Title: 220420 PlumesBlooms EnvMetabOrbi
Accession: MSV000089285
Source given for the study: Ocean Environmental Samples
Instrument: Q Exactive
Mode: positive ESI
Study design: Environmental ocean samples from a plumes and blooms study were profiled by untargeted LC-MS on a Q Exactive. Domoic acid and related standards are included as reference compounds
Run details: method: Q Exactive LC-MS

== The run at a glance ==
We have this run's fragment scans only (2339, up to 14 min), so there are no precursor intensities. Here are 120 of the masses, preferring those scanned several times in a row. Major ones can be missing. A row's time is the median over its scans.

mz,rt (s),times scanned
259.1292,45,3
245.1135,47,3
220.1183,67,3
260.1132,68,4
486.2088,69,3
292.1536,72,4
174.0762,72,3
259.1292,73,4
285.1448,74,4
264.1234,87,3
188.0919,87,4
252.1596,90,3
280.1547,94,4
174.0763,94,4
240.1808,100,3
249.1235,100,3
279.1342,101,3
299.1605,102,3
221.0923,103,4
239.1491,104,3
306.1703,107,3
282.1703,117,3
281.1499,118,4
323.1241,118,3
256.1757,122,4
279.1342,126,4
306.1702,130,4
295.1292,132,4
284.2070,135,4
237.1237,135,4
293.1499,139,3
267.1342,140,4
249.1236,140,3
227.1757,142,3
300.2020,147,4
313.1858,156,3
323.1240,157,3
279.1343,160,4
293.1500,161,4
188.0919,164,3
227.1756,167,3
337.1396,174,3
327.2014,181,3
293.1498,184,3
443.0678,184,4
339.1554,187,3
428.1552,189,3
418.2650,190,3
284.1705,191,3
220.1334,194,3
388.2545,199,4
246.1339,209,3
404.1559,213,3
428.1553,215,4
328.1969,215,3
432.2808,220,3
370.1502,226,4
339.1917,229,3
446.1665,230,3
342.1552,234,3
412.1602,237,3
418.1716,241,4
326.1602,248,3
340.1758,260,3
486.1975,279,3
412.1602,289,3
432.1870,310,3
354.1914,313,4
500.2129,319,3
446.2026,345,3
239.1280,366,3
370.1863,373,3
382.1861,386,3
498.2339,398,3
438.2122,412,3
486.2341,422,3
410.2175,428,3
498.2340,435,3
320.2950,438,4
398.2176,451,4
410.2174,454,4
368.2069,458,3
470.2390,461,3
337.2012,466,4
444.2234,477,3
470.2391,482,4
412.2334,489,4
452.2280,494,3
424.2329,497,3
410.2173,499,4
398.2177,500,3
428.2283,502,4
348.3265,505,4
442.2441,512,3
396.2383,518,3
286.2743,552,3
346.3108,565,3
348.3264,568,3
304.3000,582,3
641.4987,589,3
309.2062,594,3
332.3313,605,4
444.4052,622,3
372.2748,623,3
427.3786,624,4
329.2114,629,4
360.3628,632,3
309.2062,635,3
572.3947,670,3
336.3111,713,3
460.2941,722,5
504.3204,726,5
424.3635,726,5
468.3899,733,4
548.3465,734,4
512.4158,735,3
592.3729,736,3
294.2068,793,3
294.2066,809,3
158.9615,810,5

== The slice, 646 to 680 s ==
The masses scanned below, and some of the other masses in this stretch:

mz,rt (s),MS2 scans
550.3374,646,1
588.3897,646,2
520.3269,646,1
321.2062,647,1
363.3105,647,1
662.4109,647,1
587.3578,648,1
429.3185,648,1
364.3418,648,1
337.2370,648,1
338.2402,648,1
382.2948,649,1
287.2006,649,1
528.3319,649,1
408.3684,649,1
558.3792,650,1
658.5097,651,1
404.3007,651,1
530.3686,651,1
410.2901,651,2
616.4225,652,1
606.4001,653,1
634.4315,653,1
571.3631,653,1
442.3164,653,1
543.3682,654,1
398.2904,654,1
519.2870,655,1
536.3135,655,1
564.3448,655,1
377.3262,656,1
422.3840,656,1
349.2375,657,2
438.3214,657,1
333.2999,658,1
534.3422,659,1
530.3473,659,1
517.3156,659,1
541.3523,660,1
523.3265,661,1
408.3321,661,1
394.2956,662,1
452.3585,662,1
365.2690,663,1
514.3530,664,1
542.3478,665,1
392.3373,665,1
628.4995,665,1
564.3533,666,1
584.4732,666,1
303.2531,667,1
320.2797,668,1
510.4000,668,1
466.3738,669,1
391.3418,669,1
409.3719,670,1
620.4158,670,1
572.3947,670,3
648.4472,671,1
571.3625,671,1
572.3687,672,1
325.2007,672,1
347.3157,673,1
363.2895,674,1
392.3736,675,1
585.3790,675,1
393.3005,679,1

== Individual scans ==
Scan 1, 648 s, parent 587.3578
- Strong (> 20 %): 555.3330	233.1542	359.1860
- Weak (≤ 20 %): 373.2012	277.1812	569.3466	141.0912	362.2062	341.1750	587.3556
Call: Tentative composition C34H51O8+.
Peak assignments:
  141.0912 = C8H13O2+
  233.1542 = C15H21O2+
  341.1750 = C21H25O4+
  359.1860 = C21H27O5+
  373.2012 = C22H29O5+
  555.3330 = C33H47O7+ (CH4O lost)
  569.3466 = C34H49O7+ (H2O lost)
  587.3556 = C34H51O8+ precursor

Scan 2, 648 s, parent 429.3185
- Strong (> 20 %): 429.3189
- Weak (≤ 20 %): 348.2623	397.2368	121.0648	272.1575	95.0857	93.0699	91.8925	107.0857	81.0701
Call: Tentative composition C22H46NaO6+. Likely class: Organooxygen compounds. This ion alone may not settle the call.
Peak assignments:
  81.0701 = C6H9+
  93.0699 = C7H9+
  95.0857 = C7H11+
  107.0857 = C8H11+
  121.0648 = C8H9O+
  429.3189 = C22H46NaO6+ precursor

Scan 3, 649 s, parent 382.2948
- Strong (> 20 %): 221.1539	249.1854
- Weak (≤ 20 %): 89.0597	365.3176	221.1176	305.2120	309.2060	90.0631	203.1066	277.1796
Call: C22H40NO4+; most likely C22H36O4 as [M+NH4]+. No structure assigned.
Peak assignments:
  203.1066 = C13H15O2+
  221.1539 = C14H21O2+ (C8H19NO2 lost)
  249.1854 = C16H25O2+ (C6H15NO2 lost)
  305.2120 = C19H29O3+
  309.2060 = C18H29O4+ (C4H11N lost)

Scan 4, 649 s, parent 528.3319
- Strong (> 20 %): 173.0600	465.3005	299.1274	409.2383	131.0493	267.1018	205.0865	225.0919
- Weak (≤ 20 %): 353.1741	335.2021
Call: Tentative formulas, best first: C31H46NO6+ 0.79. If C31H46NO6+: peaks explained: 465.3005 C30H41O4+, 409.2383 C26H33O4+, 353.1741 C22H25O4+, 299.1274 C18H19O4+, 267.1018 C17H15O3+, 225.0919 C15H13O2+, 205.0865 C12H13O3+, 173.0600 C11H9O2+, 131.0493 C9H7O+.

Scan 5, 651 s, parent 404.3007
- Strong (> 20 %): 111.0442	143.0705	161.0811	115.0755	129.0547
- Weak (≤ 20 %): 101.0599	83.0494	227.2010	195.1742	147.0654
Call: C21H42NO6+; most likely C21H38O6 as [M+NH4]+. No structure assigned.
Peak assignments:
  83.0494 = C5H7O+
  101.0599 = C5H9O2+
  111.0442 = C6H7O2+
  115.0755 = C6H11O2+
  129.0547 = C6H9O3+
  143.0705 = C7H11O3+
  147.0654 = C6H11O4+
  161.0811 = C7H13O4+
  195.1742 = C13H23O+
  227.2010 = C14H27O2+ (C7H15NO4 lost)

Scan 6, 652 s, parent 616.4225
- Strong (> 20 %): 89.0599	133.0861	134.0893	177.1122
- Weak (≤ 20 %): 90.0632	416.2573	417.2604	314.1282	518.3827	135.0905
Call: Fragments with one fitting formula: 133.0861 C6H13O3+, 89.0599 C4H9O2+. Often a marker: 133.0861 (polyethylene glycol unit), 89.0599 (polyethylene glycol unit); isomers are possible.

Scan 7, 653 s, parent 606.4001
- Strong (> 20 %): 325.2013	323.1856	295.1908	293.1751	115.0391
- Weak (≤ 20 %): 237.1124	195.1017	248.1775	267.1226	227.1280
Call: Tentative composition C34H56NO8+. This ion alone may not settle the call.
Peak assignments:
  115.0391 = C5H7O3+
  195.1017 = C11H15O3+
  227.1280 = C12H19O4+
  237.1124 = C13H17O4+
  248.1775 = C16H24O2+•
  267.1226 = C14H19O5+
  293.1751 = C17H25O4+
  295.1908 = C17H27O4+
  323.1856 = C18H27O5+
  325.2013 = C18H29O5+

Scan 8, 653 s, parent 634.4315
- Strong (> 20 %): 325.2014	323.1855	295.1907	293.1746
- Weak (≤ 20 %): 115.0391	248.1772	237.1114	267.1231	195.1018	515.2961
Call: Tentative composition C36H60NO8+.
Peak assignments:
  115.0391 = C5H7O3+
  195.1018 = C11H15O3+
  237.1114 = C13H17O4+
  248.1772 = C16H24O2+•
  267.1231 = C14H19O5+
  293.1746 = C17H25O4+
  295.1907 = C17H27O4+
  323.1855 = C18H27O5+
  325.2014 = C18H29O5+

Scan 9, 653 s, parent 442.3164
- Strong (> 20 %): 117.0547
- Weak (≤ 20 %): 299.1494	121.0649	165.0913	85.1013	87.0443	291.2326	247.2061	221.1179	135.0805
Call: The ion is C24H44NO6+.
Peak assignments:
  85.1013 = C6H13+
  87.0443 = C4H7O2+
  117.0547 = C5H9O3+
  121.0649 = C8H9O+
  165.0913 = C10H13O2+
  291.2326 = C19H31O2+ (C5H13NO4 lost)
  299.1494 = C15H23O6+ (C9H21N lost)

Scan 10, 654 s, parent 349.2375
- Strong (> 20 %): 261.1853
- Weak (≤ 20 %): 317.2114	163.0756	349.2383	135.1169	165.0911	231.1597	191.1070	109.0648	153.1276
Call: The ion is C21H33O4+.
Peak assignments:
  135.1169 = C10H15+
  163.0756 = C10H11O2+ (C11H22O2 lost)
  165.0911 = C10H13O2+ (C11H20O2 lost)
  231.1597 = C12H23O4+ (C9H10 lost)
  261.1853 = C17H25O2+ (C4H8O2 lost)
  317.2114 = C20H29O3+ (CH4O lost)
  349.2383 = C21H33O4+ precursor

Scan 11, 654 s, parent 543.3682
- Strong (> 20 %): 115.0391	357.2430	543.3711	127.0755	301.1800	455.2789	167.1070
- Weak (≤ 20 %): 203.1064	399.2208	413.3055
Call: Tentative composition C33H51O6+.
Peak assignments:
  115.0391 = C5H7O3+
  127.0755 = C7H11O2+
  167.1070 = C10H15O2+
  203.1064 = C13H15O2+
  301.1800 = C19H25O3+
  357.2430 = C23H33O3+ (C10H18O3 lost)
  413.3055 = C27H41O3+ (C6H10O3 lost)
  455.2789 = C28H39O5+ (C5H12O lost)
  543.3711 = C33H51O6+ precursor

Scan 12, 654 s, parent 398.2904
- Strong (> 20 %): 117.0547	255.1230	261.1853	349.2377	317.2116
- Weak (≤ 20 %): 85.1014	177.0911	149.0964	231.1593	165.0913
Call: C22H40NO5+; most likely C22H36O5 as [M+NH4]+. No structure assigned.
Peak assignments:
  85.1014 = C6H13+
  117.0547 = C5H9O3+
  149.0964 = C10H13O+
  165.0913 = C10H13O2+
  177.0911 = C11H13O2+
  231.1593 = C12H23O4+ (C10H17NO lost)
  255.1230 = C13H19O5+ (C9H21N lost)
  317.2116 = C20H29O3+
  349.2377 = C21H33O4+

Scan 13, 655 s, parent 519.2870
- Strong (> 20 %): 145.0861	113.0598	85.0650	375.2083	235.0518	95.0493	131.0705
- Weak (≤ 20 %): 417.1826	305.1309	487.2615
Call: Mass differences fit CH4O to 487.2615. Fragments with one fitting formula: 145.0861 C7H13O3+, 131.0705 C6H11O3+, 113.0598 C6H9O2+, 95.0493 C6H7O+, 85.0650 C5H9O+.

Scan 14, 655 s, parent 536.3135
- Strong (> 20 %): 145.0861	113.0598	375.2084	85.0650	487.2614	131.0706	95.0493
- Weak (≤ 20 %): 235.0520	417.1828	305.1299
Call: Fragments with one fitting formula: 145.0861 C7H13O3+, 131.0706 C6H11O3+, 113.0598 C6H9O2+, 95.0493 C6H7O+, 85.0650 C5H9O+.

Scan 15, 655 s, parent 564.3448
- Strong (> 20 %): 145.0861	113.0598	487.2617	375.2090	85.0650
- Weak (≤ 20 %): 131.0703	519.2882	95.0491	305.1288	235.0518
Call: Mass differences fit C2H7N to 519.2882. Fragments with one fitting formula: 145.0861 C7H13O3+, 131.0703 C6H11O3+, 113.0598 C6H9O2+, 95.0491 C6H7O+, 85.0650 C5H9O+.

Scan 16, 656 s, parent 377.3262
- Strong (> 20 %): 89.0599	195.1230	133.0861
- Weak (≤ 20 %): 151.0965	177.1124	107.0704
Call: C21H45O5+; most likely C21H44O5 as [M+H]+. No structure assigned. Likely class: Organooxygen compounds.
Candidates for C21H44O5 [M+H]+, with the chance of each:
  2-[2-[2-(2-tridecoxyethoxy)ethoxy]ethoxy]ethanol, CCCCCCCCCCCCCOCCOCCOCCOCCO: 46%
  2-[2-[2-[2-(11-methyldodecoxy)ethoxy]ethoxy]ethoxy]ethanol, CC(C)CCCCCCCCCCOCCOCCOCCOCCO: 3%
  something else: 51%
Peak assignments:
  107.0704 = C4H11O3+
  151.0965 = C6H15O4+
  195.1230 = C8H19O5+ (C13H26 lost)

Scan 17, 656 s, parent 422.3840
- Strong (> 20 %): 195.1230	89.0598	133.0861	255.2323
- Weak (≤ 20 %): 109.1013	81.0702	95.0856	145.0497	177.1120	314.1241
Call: Tentatively 2-[2-[2-(2-pentadecoxyethoxy)ethoxy]ethoxy]ethanol, CCCCCCCCCCCCCCCOCCOCCOCCOCCO or a related isomer (C23H48O5, [M+NH4]+).
Peak assignments:
  81.0702 = C6H9+
  95.0856 = C7H11+
  109.1013 = C8H13+
  195.1230 = C8H19O5+

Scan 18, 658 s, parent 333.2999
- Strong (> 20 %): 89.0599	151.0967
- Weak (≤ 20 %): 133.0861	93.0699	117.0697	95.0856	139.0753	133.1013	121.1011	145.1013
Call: C19H41O4+; most likely C19H40O4 as [M+H]+. No structure assigned.
Candidates for C19H40O4 [M+H]+, with the chance of each:
  2-[2-(2-tridecoxyethoxy)ethoxy]ethanol, CCCCCCCCCCCCCOCCOCCOCCO: 51%
  something else: 49%
Peak assignments:
  93.0699 = C7H9+
  95.0856 = C7H11+
  151.0967 = C6H15O4+ (C13H26 lost)

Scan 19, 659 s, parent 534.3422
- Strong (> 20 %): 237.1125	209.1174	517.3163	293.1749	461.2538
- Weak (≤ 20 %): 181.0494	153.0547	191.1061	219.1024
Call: C30H48NO7+; most likely C30H44O7 as [M+NH4]+. No structure assigned.
Peak assignments:
  153.0547 = C8H9O3+
  181.0494 = C9H9O4+
  191.1061 = C12H15O2+
  209.1174 = C12H17O3+
  219.1024 = C13H15O3+
  237.1125 = C13H17O4+
  293.1749 = C17H25O4+
  461.2538 = C26H37O7+ (C4H11N lost)
  517.3163 = C30H45O7+ (NH3 lost)

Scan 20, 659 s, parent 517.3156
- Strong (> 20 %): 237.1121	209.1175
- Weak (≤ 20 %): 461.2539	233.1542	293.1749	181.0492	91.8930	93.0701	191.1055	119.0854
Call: Elutes with scan 19, and the two masses fit one molecule, C30H44O7, as [M+NH4]+ there and [M+H]+ here. The ion is then C30H45O7+.
Peak assignments:
  93.0701 = C7H9+
  119.0854 = C9H11+
  181.0492 = C9H9O4+
  209.1175 = C12H17O3+
  233.1542 = C15H21O2+
  237.1121 = C13H17O4+
  293.1749 = C17H25O4+
  461.2539 = C26H37O7+ (C4H8 lost)

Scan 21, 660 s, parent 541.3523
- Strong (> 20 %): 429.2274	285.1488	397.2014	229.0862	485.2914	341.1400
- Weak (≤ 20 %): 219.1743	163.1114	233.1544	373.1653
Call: C33H49O6+; most likely C33H48O6 as [M+H]+. No structure assigned.
Peak assignments:
  163.1114 = C11H15O+
  219.1743 = C15H23O+
  229.0862 = C14H13O3+
  233.1544 = C15H21O2+
  285.1488 = C18H21O3+
  373.1653 = C21H25O6+ (C12H24 lost)
  397.2014 = C24H29O5+ (C9H20O lost)
  429.2274 = C25H33O6+ (C8H16 lost)
  485.2914 = C29H41O6+ (C4H8 lost)

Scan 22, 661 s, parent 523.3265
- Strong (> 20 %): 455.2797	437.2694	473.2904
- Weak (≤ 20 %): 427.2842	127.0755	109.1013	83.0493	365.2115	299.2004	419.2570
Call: C29H47O8+; most likely C29H46O8 as [M+H]+. No structure assigned.
Peak assignments:
  83.0493 = C5H7O+
  109.1013 = C8H13+
  127.0755 = C7H11O2+
  299.2004 = C20H27O2+
  427.2842 = C27H39O4+
  437.2694 = C28H37O4+
  455.2797 = C28H39O5+
  473.2904 = C28H41O6+

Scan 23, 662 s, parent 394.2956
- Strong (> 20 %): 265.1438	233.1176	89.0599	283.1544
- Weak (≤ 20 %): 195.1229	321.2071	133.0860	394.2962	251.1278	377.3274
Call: C23H40NO4+; most likely C23H36O4 as [M+NH4]+. No structure assigned. A better scan would help confirm this.
Peak assignments:
  251.1278 = C14H19O4+ (C9H21N lost)
  265.1438 = C15H21O4+ (C8H19N lost)
  321.2071 = C19H29O4+ (C4H11N lost)
  394.2962 = C23H40NO4+ precursor

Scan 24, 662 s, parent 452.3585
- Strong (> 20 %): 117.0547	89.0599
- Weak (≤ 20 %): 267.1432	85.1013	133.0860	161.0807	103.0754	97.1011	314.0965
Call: Tentatively CCCCCCCCCCCCOCCOCCOCCOCCOCC(=O)OC or a related isomer (C23H46O7, [M+NH4]+).
Peak assignments:
  85.1013 = C6H13+
  89.0599 = C4H9O2+
  97.1011 = C7H13+
  103.0754 = C5H11O2+
  117.0547 = C5H9O3+
  133.0860 = C6H13O3+
  161.0807 = C7H13O4+
  267.1432 = C11H23O7+ (C12H27N lost)

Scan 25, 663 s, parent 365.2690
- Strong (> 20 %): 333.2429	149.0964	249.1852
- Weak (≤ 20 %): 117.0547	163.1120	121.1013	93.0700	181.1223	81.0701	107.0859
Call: The ion is C22H37O4+.
Peak assignments:
  81.0701 = C6H9+
  93.0700 = C7H9+
  107.0859 = C8H11+
  117.0547 = C5H9O3+
  121.1013 = C9H13+
  149.0964 = C10H13O+
  163.1120 = C11H15O+
  181.1223 = C11H17O2+ (C11H20O2 lost)
  249.1852 = C16H25O2+ (C6H12O2 lost)
  333.2429 = C21H33O3+ (CH4O lost)

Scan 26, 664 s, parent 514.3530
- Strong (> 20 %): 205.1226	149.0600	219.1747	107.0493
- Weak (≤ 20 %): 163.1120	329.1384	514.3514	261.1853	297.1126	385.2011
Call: The ion is C31H48NO5+.
Peak assignments:
  107.0493 = C7H7O+
  149.0600 = C9H9O2+
  163.1120 = C11H15O+
  205.1226 = C13H17O2+
  219.1747 = C15H23O+
  261.1853 = C17H25O2+
  329.1384 = C19H21O5+ (C12H27N lost)
  514.3514 = C31H48NO5+ precursor

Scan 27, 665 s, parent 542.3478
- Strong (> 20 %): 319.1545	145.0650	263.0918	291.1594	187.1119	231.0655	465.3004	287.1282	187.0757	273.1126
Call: The ion is C32H48NO6+.
Peak assignments:
  145.0650 = C10H9O+
  187.0757 = C12H11O2+
  187.1119 = C13H15O+
  231.0655 = C13H11O4+
  263.0918 = C14H15O5+
  273.1126 = C16H17O4+
  287.1282 = C17H19O4+
  291.1594 = C17H23O4+
  319.1545 = C18H23O5+
  465.3004 = C30H41O4+ (C2H7NO2 lost)

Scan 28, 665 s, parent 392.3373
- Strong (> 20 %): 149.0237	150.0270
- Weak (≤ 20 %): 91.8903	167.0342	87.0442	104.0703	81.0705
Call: Fragments with one fitting formula: 104.0703 C4H10NO2+, 87.0442 C4H7O2+.

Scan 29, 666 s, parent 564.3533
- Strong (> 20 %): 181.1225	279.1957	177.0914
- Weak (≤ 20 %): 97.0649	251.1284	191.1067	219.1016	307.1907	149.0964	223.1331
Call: C31H50NO8+; most likely C31H46O8 as [M+NH4]+. No structure assigned.
Peak assignments:
  97.0649 = C6H9O+
  149.0964 = C10H13O+
  177.0914 = C11H13O2+
  181.1225 = C11H17O2+
  191.1067 = C12H15O2+
  219.1016 = C13H15O3+
  223.1331 = C13H19O3+
  251.1284 = C14H19O4+
  279.1957 = C17H27O3+
  307.1907 = C18H27O4+

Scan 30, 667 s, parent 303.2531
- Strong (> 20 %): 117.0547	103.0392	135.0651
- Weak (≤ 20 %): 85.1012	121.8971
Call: C17H35O4+; most likely C17H34O4 as [M+H]+. No structure assigned.
Peak assignments:
  85.1012 = C6H13+
  103.0392 = C4H7O3+
  117.0547 = C5H9O3+ (C12H26O lost)
  135.0651 = C5H11O4+ (C12H24 lost)

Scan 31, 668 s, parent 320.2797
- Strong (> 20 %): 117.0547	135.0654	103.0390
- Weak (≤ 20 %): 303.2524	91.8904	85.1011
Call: Elutes with scan 30, and the two masses fit one molecule, C17H34O4, as [M+H]+ there and [M+NH4]+ here. Tentatively methyl 2-(2-dodecoxyethoxy)acetate, CCCCCCCCCCCCOCCOCC(=O)OC or a related isomer (C17H34O4, [M+NH4]+).
Candidates for C17H34O4 [M+NH4]+, with the chance of each:
  methyl 2-(2-dodecoxyethoxy)acetate, CCCCCCCCCCCCOCCOCC(=O)OC: 42%
  something else: 58%
Peak assignments:
  103.0390 = C4H7O3+
  117.0547 = C5H9O3+
  135.0654 = C5H11O4+ (C12H27N lost)
  303.2524 = C17H35O4+ (NH3 lost)

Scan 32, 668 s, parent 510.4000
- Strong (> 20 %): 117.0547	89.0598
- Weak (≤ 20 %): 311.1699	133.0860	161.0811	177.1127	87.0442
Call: Tentatively CCCCCCCCCCCCCOCCOCCOCCOCCOCCOCC(=O)OC or a related isomer (C26H52O8, [M+NH4]+). Likely class: Carboxylic acids and derivatives.
Peak assignments:
  89.0598 = C4H9O2+
  117.0547 = C5H9O3+
  133.0860 = C6H13O3+
  161.0811 = C7H13O4+
  177.1127 = C8H17O4+
  311.1699 = C13H27O8+ (C13H29N lost)

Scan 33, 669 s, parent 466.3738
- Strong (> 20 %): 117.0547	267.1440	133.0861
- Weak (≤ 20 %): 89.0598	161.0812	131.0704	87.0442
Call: Tentatively CCCCCCCCCCCCCOCCOCCOCCOCCOCC(=O)OC or a related isomer (C24H48O7, [M+NH4]+). Likely class: Carboxylic acids and derivatives.
Peak assignments:
  117.0547 = C5H9O3+
  161.0812 = C7H13O4+
  267.1440 = C11H23O7+ (C13H29N lost)

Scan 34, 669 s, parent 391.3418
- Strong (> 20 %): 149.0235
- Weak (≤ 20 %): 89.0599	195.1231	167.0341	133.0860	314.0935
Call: Tentative composition C22H47O5+.

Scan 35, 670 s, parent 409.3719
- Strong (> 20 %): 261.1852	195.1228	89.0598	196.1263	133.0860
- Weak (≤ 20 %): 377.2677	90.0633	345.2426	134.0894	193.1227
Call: Fragments with one fitting formula: 133.0860 C6H13O3+, 89.0598 C4H9O2+. Often a marker: 133.0860 (polyethylene glycol unit), 89.0598 (polyethylene glycol unit); isomers are possible.

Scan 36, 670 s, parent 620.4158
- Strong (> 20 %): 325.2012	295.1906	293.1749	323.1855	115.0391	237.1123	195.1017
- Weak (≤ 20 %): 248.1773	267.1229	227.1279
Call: C35H58NO8+; most likely C35H54O8 as [M+NH4]+. No structure assigned.
Peak assignments:
  115.0391 = C5H7O3+
  195.1017 = C11H15O3+
  227.1279 = C12H19O4+
  237.1123 = C13H17O4+
  248.1773 = C16H24O2+•
  267.1229 = C14H19O5+
  293.1749 = C17H25O4+
  295.1906 = C17H27O4+
  323.1855 = C18H27O5+
  325.2012 = C18H29O5+

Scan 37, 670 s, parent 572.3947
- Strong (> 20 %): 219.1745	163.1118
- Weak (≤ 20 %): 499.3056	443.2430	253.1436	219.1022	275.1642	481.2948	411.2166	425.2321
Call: C34H54NO6+; most likely C34H50O6 as [M+NH4]+. No structure assigned. Likely class: Benzene and substituted derivatives.
Peak assignments:
  163.1118 = C11H15O+
  219.1022 = C13H15O3+
  219.1745 = C15H23O+
  253.1436 = C14H21O4+
  275.1642 = C17H23O3+
  443.2430 = C26H35O6+ (C8H19N lost)
  499.3056 = C30H43O6+ (C4H11N lost)

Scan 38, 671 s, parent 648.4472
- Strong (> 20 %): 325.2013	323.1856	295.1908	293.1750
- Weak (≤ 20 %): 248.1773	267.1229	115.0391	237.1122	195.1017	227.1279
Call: Tentative formulas, best first: C37H62NO8+ 0.84. If C37H62NO8+: fragments: 325.2013 C18H29O5+, 323.1856 C18H27O5+, 295.1908 C17H27O4+, 293.1750 C17H25O4+, 267.1229 C14H19O5+, 237.1122 C13H17O4+, 195.1017 C11H15O3+, 115.0391 C5H7O3+.

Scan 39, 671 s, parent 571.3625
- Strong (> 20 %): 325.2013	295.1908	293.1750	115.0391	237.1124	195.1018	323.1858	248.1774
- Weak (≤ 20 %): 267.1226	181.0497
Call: C34H51O7+; most likely C34H50O7 as [M+H]+. No structure assigned.
Peak assignments:
  115.0391 = C5H7O3+
  181.0497 = C9H9O4+
  195.1018 = C11H15O3+
  237.1124 = C13H17O4+
  248.1774 = C16H24O2+•
  267.1226 = C14H19O5+
  293.1750 = C17H25O4+
  295.1908 = C17H27O4+
  323.1858 = C18H27O5+
  325.2013 = C18H29O5+

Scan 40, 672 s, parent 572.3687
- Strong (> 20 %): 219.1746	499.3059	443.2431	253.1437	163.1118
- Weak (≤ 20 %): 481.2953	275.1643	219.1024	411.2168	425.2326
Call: Tentative composition C34H51O7+. What was isolated is the M+1 isotope of that ion.

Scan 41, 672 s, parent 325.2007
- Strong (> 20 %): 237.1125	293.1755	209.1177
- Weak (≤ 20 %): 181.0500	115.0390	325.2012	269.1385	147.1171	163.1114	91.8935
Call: Tentative formulas, best first: C18H29O5+ 0.67. If C18H29O5+: fragment formulas: 293.1755 C17H25O4+, 269.1385 C14H21O5+, 237.1125 C13H17O4+, 209.1177 C12H17O3+, 181.0500 C9H9O4+, 163.1114 C11H15O+, 147.1171 C11H15+, 115.0390 C5H7O3+. Mass differences fit CH4O to 293.1755.

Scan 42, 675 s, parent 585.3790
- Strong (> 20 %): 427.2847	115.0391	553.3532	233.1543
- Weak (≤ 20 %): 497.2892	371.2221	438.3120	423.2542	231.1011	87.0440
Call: C35H53O7+; most likely C35H52O7 as [M+H]+. No structure assigned.
Peak assignments:
  87.0440 = C4H7O2+
  115.0391 = C5H7O3+
  231.1011 = C14H15O3+
  233.1543 = C15H21O2+
  371.2221 = C23H31O4+
  423.2542 = C27H35O4+ (C8H18O3 lost)
  427.2847 = C27H39O4+ (C8H14O3 lost)
  438.3120 = C29H42O3+•
  497.2892 = C30H41O6+ (C5H12O lost)
  553.3532 = C34H49O6+ (CH4O lost)

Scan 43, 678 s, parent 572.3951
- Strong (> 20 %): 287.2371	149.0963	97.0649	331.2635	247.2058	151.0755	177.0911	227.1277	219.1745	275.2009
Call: C34H54NO6+; most likely C34H50O6 as [M+NH4]+. No structure assigned.
Peak assignments:
  97.0649 = C6H9O+
  149.0963 = C10H13O+
  151.0755 = C9H11O2+
  177.0911 = C11H13O2+
  219.1745 = C15H23O+
  227.1277 = C12H19O4+
  247.2058 = C17H27O+
  275.2009 = C18H27O2+
  287.2371 = C20H31O+
  331.2635 = C22H35O2+

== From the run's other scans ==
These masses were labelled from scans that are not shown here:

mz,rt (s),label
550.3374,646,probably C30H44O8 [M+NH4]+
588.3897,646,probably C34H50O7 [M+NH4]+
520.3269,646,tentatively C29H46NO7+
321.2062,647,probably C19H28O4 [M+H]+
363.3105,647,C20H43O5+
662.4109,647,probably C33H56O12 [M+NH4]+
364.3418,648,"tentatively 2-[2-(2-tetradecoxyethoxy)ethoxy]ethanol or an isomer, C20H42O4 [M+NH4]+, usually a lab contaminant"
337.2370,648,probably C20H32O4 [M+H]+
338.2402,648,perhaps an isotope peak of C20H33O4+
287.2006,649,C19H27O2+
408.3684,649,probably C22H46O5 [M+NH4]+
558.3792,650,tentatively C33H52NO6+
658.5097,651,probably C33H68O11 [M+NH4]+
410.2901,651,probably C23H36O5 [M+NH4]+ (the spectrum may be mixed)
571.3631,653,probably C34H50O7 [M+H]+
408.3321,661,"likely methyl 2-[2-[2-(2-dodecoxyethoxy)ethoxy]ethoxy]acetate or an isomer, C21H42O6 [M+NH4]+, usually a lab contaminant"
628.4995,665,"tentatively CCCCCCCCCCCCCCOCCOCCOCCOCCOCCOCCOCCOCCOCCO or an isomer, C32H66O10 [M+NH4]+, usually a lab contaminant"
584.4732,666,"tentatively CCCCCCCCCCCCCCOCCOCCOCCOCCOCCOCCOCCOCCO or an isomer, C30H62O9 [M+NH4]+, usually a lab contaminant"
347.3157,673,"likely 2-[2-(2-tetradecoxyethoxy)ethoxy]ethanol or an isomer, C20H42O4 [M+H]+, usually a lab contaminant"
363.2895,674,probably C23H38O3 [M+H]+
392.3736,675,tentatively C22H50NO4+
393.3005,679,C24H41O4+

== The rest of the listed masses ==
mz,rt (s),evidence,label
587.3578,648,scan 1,tentatively C34H51O8+
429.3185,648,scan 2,tentatively C22H46NaO6+
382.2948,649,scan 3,probably C22H36O4 [M+NH4]+
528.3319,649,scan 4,not assigned
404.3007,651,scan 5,probably C21H38O6 [M+NH4]+
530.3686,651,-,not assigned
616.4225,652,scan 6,not assigned
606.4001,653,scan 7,tentatively C34H56NO8+
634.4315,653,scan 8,tentatively C36H60NO8+
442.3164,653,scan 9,C24H44NO6+
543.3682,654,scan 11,tentatively C33H51O6+
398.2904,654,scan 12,probably C22H36O5 [M+NH4]+
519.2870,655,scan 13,not assigned
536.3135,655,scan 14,not assigned
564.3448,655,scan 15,not assigned
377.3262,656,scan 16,probably C21H44O5 [M+H]+
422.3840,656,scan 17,"tentatively 2-[2-[2-(2-pentadecoxyethoxy)ethoxy]ethoxy]ethanol or an isomer, C23H48O5 [M+NH4]+, usually a lab contaminant"
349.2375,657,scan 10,C21H33O4+
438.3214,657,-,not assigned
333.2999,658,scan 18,probably C19H40O4 [M+H]+
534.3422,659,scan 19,probably C30H44O7 [M+NH4]+
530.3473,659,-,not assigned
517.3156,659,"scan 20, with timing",probably [M+H]+ of the molecule that gives 534.3422 (C30H44O7)
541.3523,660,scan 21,probably C33H48O6 [M+H]+
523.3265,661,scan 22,probably C29H46O8 [M+H]+
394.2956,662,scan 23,probably C23H36O4 [M+NH4]+
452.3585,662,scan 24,"tentatively CCCCCCCCCCCCOCCOCCOCCOCCOCC(=O)OC or an isomer, C23H46O7 [M+NH4]+, usually a lab contaminant"
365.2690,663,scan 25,C22H37O4+
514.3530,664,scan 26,C31H48NO5+
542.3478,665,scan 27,C32H48NO6+
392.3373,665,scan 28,not assigned
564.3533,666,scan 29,probably C31H46O8 [M+NH4]+
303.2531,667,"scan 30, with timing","probably [M+H]+ of the molecule that gives 320.2797 (tentatively methyl 2-(2-dodecoxyethoxy)acetate or an isomer), usually a lab contaminant"
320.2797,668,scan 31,"tentatively methyl 2-(2-dodecoxyethoxy)acetate or an isomer, C17H34O4 [M+NH4]+, usually a lab contaminant"
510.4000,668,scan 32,"tentatively CCCCCCCCCCCCCOCCOCCOCCOCCOCCOCC(=O)OC or an isomer, C26H52O8 [M+NH4]+, usually a lab contaminant"
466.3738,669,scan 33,"tentatively CCCCCCCCCCCCCOCCOCCOCCOCCOCC(=O)OC or an isomer, C24H48O7 [M+NH4]+, usually a lab contaminant"
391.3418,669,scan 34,tentatively C22H47O5+
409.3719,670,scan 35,not assigned
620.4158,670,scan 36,probably C35H54O8 [M+NH4]+
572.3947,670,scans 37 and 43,probably C34H50O6 [M+NH4]+
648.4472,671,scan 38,not assigned
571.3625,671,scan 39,probably C34H50O7 [M+H]+
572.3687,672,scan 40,perhaps an isotope peak of C34H51O7+
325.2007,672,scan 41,not assigned
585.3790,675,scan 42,probably C35H52O7 [M+H]+

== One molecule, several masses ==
- At 659 s, 2 masses probably come from one molecule, C30H44O7: 534.3422 [M+NH4]+ and 517.3156 [M+H]+.
- At 668 s, 2 masses probably come from one molecule, tentatively methyl 2-(2-dodecoxyethoxy)acetate or an isomer (C17H34O4), usually a lab contaminant: 320.2797 [M+NH4]+ and 303.2531 [M+H]+.